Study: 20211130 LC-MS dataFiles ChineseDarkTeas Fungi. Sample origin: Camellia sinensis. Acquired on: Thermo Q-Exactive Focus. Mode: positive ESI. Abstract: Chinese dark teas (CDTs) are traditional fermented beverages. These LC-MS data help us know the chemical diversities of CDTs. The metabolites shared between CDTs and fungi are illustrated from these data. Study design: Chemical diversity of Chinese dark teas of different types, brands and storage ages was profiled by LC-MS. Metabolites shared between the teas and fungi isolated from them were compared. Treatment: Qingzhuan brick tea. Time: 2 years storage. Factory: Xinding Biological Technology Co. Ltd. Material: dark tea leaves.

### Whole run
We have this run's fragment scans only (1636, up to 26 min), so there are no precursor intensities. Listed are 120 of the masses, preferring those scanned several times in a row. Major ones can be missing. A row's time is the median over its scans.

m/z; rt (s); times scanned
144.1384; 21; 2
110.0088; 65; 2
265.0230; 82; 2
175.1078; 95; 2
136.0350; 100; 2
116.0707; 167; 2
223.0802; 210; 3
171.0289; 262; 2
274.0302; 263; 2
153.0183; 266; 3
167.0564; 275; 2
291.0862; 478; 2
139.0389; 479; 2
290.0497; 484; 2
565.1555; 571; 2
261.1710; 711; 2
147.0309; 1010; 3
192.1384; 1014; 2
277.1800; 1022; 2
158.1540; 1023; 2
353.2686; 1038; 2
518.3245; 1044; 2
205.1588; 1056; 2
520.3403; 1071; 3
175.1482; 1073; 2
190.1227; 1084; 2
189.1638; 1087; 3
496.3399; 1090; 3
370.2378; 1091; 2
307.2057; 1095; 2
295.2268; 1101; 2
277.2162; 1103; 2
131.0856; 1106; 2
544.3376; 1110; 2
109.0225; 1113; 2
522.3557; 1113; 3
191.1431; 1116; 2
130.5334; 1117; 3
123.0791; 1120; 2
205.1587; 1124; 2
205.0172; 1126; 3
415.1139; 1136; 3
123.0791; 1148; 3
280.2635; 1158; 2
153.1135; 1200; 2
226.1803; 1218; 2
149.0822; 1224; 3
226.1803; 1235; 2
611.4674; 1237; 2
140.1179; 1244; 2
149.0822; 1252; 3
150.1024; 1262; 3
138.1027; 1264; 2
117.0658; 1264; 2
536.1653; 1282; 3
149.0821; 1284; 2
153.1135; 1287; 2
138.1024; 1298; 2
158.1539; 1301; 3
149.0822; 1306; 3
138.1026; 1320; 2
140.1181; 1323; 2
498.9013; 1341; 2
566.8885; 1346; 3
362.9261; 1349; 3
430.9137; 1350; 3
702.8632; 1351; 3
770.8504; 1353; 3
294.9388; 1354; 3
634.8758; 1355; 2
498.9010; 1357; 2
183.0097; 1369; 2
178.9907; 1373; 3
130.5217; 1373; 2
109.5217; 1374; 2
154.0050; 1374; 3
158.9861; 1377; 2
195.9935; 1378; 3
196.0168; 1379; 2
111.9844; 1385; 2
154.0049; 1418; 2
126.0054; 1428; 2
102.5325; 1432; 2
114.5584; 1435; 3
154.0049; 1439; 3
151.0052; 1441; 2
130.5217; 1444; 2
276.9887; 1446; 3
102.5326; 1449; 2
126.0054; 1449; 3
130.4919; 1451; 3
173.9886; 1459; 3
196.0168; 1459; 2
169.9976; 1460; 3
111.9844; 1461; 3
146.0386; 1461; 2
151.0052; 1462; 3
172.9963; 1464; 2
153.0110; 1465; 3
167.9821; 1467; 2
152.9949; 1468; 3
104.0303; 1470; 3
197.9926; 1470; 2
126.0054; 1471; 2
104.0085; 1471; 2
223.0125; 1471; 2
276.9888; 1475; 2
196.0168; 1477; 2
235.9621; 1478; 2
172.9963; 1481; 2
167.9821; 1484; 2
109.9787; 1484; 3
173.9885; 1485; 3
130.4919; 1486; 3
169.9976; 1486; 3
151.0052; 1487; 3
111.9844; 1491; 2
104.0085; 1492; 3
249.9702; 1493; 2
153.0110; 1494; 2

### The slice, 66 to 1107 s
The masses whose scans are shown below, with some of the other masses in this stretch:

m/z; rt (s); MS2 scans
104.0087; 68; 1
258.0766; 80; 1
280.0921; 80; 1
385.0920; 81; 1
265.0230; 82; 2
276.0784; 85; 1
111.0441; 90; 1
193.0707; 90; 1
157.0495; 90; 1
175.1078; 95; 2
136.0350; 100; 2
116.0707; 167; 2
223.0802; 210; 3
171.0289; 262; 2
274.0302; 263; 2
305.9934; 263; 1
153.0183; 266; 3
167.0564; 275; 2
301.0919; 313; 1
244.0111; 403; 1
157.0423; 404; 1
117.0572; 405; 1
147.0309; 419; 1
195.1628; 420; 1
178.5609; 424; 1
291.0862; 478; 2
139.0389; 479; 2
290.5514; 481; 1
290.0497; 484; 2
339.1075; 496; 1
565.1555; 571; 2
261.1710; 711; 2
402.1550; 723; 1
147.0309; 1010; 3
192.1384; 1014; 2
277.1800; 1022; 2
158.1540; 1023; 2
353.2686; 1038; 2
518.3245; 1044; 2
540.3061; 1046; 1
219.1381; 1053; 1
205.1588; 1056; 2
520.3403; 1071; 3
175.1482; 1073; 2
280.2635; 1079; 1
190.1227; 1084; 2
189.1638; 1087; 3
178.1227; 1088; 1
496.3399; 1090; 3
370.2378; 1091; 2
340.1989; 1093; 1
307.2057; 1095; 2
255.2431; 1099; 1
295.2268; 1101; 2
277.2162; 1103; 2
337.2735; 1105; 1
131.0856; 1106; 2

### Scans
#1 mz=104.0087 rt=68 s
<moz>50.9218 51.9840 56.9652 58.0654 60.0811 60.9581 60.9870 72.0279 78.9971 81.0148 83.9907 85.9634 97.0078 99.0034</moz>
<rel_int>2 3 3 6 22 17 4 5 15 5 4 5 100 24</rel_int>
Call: Unknown.

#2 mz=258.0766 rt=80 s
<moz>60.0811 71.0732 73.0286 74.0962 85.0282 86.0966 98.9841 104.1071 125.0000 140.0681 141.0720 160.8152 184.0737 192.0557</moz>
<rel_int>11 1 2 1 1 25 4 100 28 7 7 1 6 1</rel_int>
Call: Low-mass fragments fit 104.1071 C5H14NO+, 60.0811 C3H10N+.

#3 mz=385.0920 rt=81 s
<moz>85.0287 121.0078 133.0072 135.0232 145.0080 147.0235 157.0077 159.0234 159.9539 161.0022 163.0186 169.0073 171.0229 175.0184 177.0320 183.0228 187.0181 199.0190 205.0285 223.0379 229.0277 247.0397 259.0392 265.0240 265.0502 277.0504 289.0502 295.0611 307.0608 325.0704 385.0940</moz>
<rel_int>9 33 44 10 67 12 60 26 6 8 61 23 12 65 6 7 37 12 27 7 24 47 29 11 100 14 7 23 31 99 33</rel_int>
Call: Tentative composition C20H17O8+. Confidence 0.52.
Peaks: 85.0287 = C4H5O2+ | 265.0502 = C16H9O4+ | 277.0504 = C17H9O4+ | 295.0611 = C17H11O5+ | 307.0608 = C18H11O5+ | 325.0704 = C18H13O6+ | 385.0940 = C20H17O8+ precursor

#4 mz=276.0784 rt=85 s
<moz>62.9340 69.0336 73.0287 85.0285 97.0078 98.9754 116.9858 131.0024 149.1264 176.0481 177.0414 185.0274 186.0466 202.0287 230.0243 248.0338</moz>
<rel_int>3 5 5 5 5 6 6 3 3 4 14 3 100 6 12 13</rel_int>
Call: Tentative formulas, best first: C14H15NO3P+ 0.46.

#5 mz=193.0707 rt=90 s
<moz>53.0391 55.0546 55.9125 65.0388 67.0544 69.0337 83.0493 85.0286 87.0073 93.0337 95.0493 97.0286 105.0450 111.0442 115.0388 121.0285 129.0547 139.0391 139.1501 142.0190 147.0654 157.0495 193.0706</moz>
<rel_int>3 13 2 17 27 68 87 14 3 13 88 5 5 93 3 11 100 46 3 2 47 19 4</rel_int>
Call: Neutral formula C7H12O6 ([M+H]+); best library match Quinic acid, SMILES O=C(O)C1(O)CC(O)C(O)C(O)C1. Belongs to Organooxygen compounds.
Peaks: 55.0546 = C4H7+ | 65.0388 = C5H5+ | 67.0544 = C5H7+ | 69.0337 = C4H5O+ | 83.0493 = C5H7O+ | 85.0286 = C4H5O2+ | 87.0073 = C3H3O3+ | 93.0337 = C6H5O+ | 95.0493 = C6H7O+ | 97.0286 = C5H5O2+ | 111.0442 = C6H7O2+ | 115.0388 = C5H7O3+ | 121.0285 = C7H5O2+ | 129.0547 = C6H9O3+ | 139.0391 = C7H7O3+ | 147.0654 = C6H11O4+ | 157.0495 = C7H9O4+ | 193.0706 = C7H13O6+ precursor

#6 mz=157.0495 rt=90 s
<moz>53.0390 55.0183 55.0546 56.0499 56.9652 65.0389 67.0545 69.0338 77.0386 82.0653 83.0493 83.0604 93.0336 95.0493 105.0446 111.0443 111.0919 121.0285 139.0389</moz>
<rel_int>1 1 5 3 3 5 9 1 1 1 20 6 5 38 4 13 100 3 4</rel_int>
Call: Elutes with scan 5, and together they fit one molecule, C7H12O6, as [M+H]+ there and [M+H-2H2O]+ here. That would make the ion C7H9O4+.

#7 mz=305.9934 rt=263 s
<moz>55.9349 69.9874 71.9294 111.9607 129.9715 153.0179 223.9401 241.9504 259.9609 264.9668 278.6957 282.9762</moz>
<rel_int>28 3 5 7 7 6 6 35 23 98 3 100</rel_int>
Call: Reads as inorganic or metal-containing ion. Confidence 0.80.

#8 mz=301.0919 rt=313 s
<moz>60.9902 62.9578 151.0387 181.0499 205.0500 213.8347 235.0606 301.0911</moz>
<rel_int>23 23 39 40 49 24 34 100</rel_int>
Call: Tentative composition C13H17O8+. Confidence 0.70.
Peaks: 151.0387 = C8H7O3+ | 181.0499 = C9H9O4+ | 205.0500 = C11H9O4+ | 235.0606 = C12H11O5+ | 301.0911 = C13H17O8+ precursor

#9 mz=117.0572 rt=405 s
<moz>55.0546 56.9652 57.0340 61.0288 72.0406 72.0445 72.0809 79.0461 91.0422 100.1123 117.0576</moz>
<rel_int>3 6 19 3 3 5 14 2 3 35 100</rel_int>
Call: Low-mass fragments fit 55.0546 C4H7+.

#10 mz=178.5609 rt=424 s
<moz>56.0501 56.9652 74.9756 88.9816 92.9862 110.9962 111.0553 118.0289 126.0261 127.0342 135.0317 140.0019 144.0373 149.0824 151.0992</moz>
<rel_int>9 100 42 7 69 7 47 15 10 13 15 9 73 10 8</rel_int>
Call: No confident match or formula.

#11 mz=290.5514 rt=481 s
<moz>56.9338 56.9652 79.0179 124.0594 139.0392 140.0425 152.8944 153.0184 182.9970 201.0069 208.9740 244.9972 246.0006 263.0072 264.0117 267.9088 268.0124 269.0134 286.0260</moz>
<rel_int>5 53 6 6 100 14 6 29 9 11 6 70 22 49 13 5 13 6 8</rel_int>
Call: Low-mass fragments fit 79.0179 C5H3O+.

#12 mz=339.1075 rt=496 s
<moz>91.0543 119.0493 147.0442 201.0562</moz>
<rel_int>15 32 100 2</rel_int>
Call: [M+H]+ of C16H18O8; a weak lead is 4-P-Coumaroylquinic acid, O=C(C=Cc1ccc(O)cc1)OC1C(O)CC(O)(C(=O)O)CC1O or something close to it. Confidence 0.58.
Peaks: 91.0543 = C7H7+ | 119.0493 = C8H7O+ | 147.0442 = C9H7O2+

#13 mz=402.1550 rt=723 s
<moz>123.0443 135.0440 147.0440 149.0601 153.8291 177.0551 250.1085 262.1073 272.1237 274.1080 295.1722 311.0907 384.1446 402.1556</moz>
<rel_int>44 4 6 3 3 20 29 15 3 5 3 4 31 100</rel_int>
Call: [M+H]+ of C21H23NO7; best candidate, uncertain: Puerins I-IV, CCN1C(=O)CCC1c1c(O)cc(O)c2c1OC(c1ccc(O)c(O)c1)C(O)C2. Confidence 0.60. Class: Flavonoids.
Structure candidates for C21H23NO7 [M+H]+, most likely first: Puerins I-IV, CCN1C(=O)CCC1c1c(O)cc(O)c2c1OC(c1ccc(O)c(O)c1)C(O)C2: 60% | CCN1C(=O)CCC1c1c(O)cc2c(c1O)CC(O)C(c1ccc(O)c(O)c1)O2 (in silico): 3% | something else: 37%
Peaks: 123.0443 = C7H7O2+ | 135.0440 = C8H7O2+ | 147.0440 = C9H7O2+ | 149.0601 = C9H9O2+ | 177.0551 = C10H9O3+ | 250.1085 = C13H16NO4+ | 262.1073 = C14H16NO4+ | 274.1080 = C15H16NO4+ | 384.1446 = C21H22NO6+ | 402.1556 = C21H24NO7+ precursor

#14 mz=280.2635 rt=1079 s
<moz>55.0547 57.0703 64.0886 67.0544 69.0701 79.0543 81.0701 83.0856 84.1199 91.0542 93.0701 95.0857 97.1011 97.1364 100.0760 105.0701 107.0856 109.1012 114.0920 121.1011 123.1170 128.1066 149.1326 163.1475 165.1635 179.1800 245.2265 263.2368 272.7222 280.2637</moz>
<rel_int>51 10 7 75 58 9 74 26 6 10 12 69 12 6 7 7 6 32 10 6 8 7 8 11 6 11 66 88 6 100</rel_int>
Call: A weak lead: FA 18:2 amide, C18H33NO, [M+H]+. Confidence 0.64.
Peaks: 55.0547 = C4H7+ | 57.0703 = C4H9+ | 67.0544 = C5H7+ | 69.0701 = C5H9+ | 79.0543 = C6H7+ | 81.0701 = C6H9+ | 83.0856 = C6H11+ | 91.0542 = C7H7+ | 93.0701 = C7H9+ | 95.0857 = C7H11+ | 97.1011 = C7H13+ | 100.0760 = C5H10NO+ | 105.0701 = C8H9+ | 107.0856 = C8H11+ | 109.1012 = C8H13+ | 114.0920 = C6H12NO+ | 121.1011 = C9H13+ | 123.1170 = C9H15+ | 128.1066 = C7H14NO+ | 149.1326 = C11H17+ | 163.1475 = C12H19+ | 165.1635 = C12H21+ | 179.1800 = C13H23+ | 245.2265 = C18H29+ | 263.2368 = C18H31O+ | 280.2637 = C18H34NO+ precursor

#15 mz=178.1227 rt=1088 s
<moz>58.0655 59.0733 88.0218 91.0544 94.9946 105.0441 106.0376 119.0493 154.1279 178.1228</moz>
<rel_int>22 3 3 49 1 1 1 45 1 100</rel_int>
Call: The ion is C11H16NO+. Confidence 1.00.
Structure candidates for C11H16NO [M]+, most likely first: (3-formylphenyl)methyl-trimethylazanium, C[N+](C)(C)Cc1cccc(C=O)c1: 34% | (2-formylphenyl)methyl-trimethylazanium, C[N+](C)(C)Cc1ccccc1C=O: 27% | trimethyl(phenacyl)azanium, C[N+](C)(C)CC(=O)c1ccccc1: 16% | (4-formylphenyl)methyl-trimethylazanium, C[N+](C)(C)Cc1ccc(C=O)cc1: 4% | something else: 19%
Peaks: 58.0655 = C3H8N+ | 91.0544 = C7H7+ | 119.0493 = C8H7O+ | 178.1228 = C11H16NO+ precursor

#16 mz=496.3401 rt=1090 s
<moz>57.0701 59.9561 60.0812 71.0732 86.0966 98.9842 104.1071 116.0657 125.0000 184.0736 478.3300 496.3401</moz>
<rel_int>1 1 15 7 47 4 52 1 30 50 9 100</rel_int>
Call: Fragments are those of a lysophosphatidylcholine. Mass fits LPC 16:0, C24H50NO7P, as [M+H]+.
Peaks: 60.0812 = C3H10N+ | 86.0966 = C5H12N+ | 98.9842 = H4O4P+ | 104.1071 = C5H14NO+ | 125.0000 = C2H6O4P+ | 184.0736 = C5H15NO4P+ | 478.3300 = C24H49NO6P+ | 496.3401 = C24H51NO7P+ precursor

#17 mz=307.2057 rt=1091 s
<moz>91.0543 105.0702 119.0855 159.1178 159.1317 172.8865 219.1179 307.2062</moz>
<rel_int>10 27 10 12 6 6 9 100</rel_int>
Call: The ion is C22H27O+. Confidence 0.98.
Peaks: 91.0543 = C7H7+ | 105.0702 = C8H9+ | 119.0855 = C9H11+ | 159.1178 = C12H15+ | 219.1179 = C17H15+ | 307.2062 = C22H27O+ precursor

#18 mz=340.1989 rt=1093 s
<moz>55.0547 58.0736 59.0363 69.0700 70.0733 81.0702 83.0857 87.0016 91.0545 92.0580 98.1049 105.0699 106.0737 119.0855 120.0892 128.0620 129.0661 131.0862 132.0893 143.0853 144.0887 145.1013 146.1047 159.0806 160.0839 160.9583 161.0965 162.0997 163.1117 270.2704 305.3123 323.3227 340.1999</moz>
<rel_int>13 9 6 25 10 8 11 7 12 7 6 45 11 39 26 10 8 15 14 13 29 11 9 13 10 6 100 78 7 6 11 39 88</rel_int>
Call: Low-mass fragments fit 163.1117 C11H15O+, 145.1013 C11H13+, 143.0853 C11H11+, 131.0862 C10H11+, 129.0661 C5H9N2O2+, 119.0855 C9H11+, 105.0699 C8H9+, 91.0545 C7H7+, 83.0857 C6H11+, 81.0702 C6H9+, 69.0700 C5H9+, 55.0547 C4H7+.

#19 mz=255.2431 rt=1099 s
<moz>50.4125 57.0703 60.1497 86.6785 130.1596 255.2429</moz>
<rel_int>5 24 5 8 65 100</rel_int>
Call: C15H31N2O+; most likely C15H30N2O as [M+H]+. No structure assigned. Confidence 0.99. Class: Organic carbonic acids and derivatives.
Structure candidates for C15H30N2O [M+H]+, most likely first: 1,1-dibutyl-3-cyclohexylurea, CCCCN(CCCC)C(=O)NC1CCCCC1: 7% | 3-cyclohexyl-1,1-bis(2-methylpropyl)urea, CC(C)CN(CC(C)C)C(=O)NC1CCCCC1: 5% | something else: 88%
Peaks: 57.0703 = C4H9+ | 130.1596 = C8H20N+ | 255.2429 = C15H31N2O+ precursor

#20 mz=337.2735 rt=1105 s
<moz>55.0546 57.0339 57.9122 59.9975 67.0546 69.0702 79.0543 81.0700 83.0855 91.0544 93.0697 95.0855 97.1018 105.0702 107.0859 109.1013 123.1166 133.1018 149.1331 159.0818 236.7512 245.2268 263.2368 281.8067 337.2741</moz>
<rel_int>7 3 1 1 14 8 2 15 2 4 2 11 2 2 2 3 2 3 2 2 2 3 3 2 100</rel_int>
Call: A weak lead: MG 18:2, C21H38O4, [M+H-H2O]+. Confidence 0.55.
Peaks: 55.0546 = C4H7+ | 57.0339 = C3H5O+ | 67.0546 = C5H7+ | 69.0702 = C5H9+ | 79.0543 = C6H7+ | 81.0700 = C6H9+ | 83.0855 = C6H11+ | 91.0544 = C7H7+ | 93.0697 = C7H9+ | 95.0855 = C7H11+ | 97.1018 = C7H13+ | 105.0702 = C8H9+ | 107.0859 = C8H11+ | 109.1013 = C8H13+ | 123.1166 = C9H15+ | 133.1018 = C10H13+ | 149.1331 = C11H17+ | 245.2268 = C18H29+ | 263.2368 = C18H31O+ | 337.2741 = C21H37O3+ precursor

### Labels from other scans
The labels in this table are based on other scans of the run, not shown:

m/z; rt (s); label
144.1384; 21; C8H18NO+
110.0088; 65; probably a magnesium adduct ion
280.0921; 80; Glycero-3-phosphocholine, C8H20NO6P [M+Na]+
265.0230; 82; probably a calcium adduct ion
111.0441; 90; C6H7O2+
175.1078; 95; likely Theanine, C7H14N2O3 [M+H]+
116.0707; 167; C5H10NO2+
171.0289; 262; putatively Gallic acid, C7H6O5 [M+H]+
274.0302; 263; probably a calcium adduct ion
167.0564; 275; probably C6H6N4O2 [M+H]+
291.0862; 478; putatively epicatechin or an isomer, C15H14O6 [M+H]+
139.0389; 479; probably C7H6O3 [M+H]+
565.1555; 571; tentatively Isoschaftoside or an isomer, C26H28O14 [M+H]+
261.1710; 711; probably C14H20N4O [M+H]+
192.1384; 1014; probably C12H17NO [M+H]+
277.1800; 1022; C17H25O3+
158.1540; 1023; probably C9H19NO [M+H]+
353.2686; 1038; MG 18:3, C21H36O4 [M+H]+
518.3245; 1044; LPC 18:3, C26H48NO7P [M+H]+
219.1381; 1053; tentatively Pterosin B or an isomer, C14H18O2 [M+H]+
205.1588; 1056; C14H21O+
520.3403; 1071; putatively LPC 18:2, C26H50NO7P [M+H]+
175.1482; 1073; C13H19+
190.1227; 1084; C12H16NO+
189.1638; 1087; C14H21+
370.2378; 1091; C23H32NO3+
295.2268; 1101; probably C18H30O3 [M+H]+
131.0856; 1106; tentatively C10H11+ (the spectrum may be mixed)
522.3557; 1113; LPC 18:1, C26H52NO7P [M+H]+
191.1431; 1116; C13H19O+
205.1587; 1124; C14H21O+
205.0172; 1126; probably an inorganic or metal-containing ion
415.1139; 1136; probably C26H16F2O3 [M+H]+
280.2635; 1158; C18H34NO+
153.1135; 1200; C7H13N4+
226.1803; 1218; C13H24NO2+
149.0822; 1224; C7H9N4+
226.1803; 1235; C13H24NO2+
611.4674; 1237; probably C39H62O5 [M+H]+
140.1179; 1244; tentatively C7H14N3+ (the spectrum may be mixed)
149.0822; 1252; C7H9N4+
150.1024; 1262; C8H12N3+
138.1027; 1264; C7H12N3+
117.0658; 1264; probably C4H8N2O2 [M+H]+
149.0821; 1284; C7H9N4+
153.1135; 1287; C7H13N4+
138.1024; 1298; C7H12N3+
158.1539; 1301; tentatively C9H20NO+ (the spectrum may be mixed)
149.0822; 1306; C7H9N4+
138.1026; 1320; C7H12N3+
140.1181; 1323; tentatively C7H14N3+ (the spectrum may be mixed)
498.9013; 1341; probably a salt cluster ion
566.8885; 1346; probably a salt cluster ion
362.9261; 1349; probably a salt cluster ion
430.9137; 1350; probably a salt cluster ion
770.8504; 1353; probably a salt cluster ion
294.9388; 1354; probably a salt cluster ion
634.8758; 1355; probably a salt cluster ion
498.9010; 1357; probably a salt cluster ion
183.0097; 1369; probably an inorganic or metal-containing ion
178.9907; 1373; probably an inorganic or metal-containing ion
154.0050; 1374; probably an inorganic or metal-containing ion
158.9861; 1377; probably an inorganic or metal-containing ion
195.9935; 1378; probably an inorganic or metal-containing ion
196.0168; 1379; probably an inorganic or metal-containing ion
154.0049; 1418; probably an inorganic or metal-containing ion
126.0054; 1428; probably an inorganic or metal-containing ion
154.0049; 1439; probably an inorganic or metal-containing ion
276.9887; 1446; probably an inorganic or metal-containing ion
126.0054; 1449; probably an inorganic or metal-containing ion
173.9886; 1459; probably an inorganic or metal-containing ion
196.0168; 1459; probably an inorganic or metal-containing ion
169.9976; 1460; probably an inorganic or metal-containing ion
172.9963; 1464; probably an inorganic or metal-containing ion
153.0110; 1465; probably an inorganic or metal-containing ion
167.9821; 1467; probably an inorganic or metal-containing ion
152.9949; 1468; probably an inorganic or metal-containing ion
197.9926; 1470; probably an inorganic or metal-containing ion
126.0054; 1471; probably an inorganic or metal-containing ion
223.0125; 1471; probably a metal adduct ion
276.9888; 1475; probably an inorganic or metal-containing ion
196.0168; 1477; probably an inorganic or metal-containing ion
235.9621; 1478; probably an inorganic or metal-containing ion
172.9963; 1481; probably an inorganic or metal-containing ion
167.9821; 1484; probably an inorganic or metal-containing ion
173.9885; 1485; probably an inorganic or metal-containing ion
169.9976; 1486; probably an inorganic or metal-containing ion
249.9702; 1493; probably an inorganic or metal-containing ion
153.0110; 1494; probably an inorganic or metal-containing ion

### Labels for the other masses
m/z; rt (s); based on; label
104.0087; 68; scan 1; unknown
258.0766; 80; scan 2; unknown
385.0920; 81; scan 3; tentatively C20H17O8+
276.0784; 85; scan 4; unknown
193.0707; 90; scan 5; putatively Quinic acid, C7H12O6 [M+H]+
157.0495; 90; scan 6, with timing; probably [M+H-2H2O]+ of the molecule that gives 193.0707 (putatively Quinic acid)
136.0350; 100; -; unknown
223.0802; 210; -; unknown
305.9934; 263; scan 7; probably an inorganic or metal-containing ion
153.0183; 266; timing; probably [M+H-H2O]+ of the molecule that gives 171.0289 (putatively Gallic acid)
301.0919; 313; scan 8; tentatively C13H17O8+
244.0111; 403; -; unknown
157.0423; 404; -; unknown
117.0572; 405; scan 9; unknown
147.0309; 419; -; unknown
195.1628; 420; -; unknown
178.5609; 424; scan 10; unknown
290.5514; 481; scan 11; unknown
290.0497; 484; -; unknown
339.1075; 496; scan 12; tentatively 4-P-Coumaroylquinic acid or an isomer, C16H18O8 [M+H]+
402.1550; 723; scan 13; tentatively Puerins I-IV, C21H23NO7 [M+H]+
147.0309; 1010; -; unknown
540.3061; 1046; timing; probably [M+Na]+ of the molecule that gives 518.3245 (LPC 18:3)
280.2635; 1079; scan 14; tentatively FA 18:2 amide, C18H33NO [M+H]+
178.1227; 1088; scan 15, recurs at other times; C11H16NO+ (perhaps background, or a peak's tail)
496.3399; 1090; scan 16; LPC 16:0, C24H50NO7P [M+H]+
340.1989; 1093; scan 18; unknown
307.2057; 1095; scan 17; C22H27O+
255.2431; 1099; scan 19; probably C15H30N2O [M+H]+
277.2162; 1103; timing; probably [M+H-H2O]+ of the molecule that gives 295.2268 (C18H30O3)
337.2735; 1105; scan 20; tentatively MG 18:2, C21H38O4 [M+H-H2O]+
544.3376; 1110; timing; probably [M+Na]+ of the molecule that gives 522.3557 (LPC 18:1)
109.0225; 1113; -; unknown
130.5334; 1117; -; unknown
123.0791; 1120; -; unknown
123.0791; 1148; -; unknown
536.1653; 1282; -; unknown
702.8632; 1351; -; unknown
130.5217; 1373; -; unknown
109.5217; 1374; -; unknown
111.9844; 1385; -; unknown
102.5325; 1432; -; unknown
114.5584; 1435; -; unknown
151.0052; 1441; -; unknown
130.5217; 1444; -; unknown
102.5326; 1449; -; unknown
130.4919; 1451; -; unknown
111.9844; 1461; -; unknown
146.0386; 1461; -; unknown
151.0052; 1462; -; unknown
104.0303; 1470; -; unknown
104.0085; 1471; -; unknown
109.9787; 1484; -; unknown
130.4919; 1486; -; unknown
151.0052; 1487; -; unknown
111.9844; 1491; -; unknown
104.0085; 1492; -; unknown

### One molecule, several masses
- At 90 s, 2 masses probably come from one molecule, putatively Quinic acid (C7H12O6): 193.0707 [M+H]+ and 157.0495 [M+H-2H2O]+.
- At 262 s, 2 masses probably come from one molecule, putatively Gallic acid (C7H6O5): 171.0289 [M+H]+ and 153.0183 [M+H-H2O]+.
- At 1044 s, 2 masses probably come from one molecule, LPC 18:3 (C26H48NO7P): 518.3245 [M+H]+ and 540.3061 [M+Na]+.
- At 1101 s, 2 masses probably come from one molecule, C18H30O3: 295.2268 [M+H]+ and 277.2162 [M+H-H2O]+.
- At 1113 s, 2 masses probably come from one molecule, LPC 18:1 (C26H52NO7P): 522.3557 [M+H]+ and 544.3376 [M+Na]+.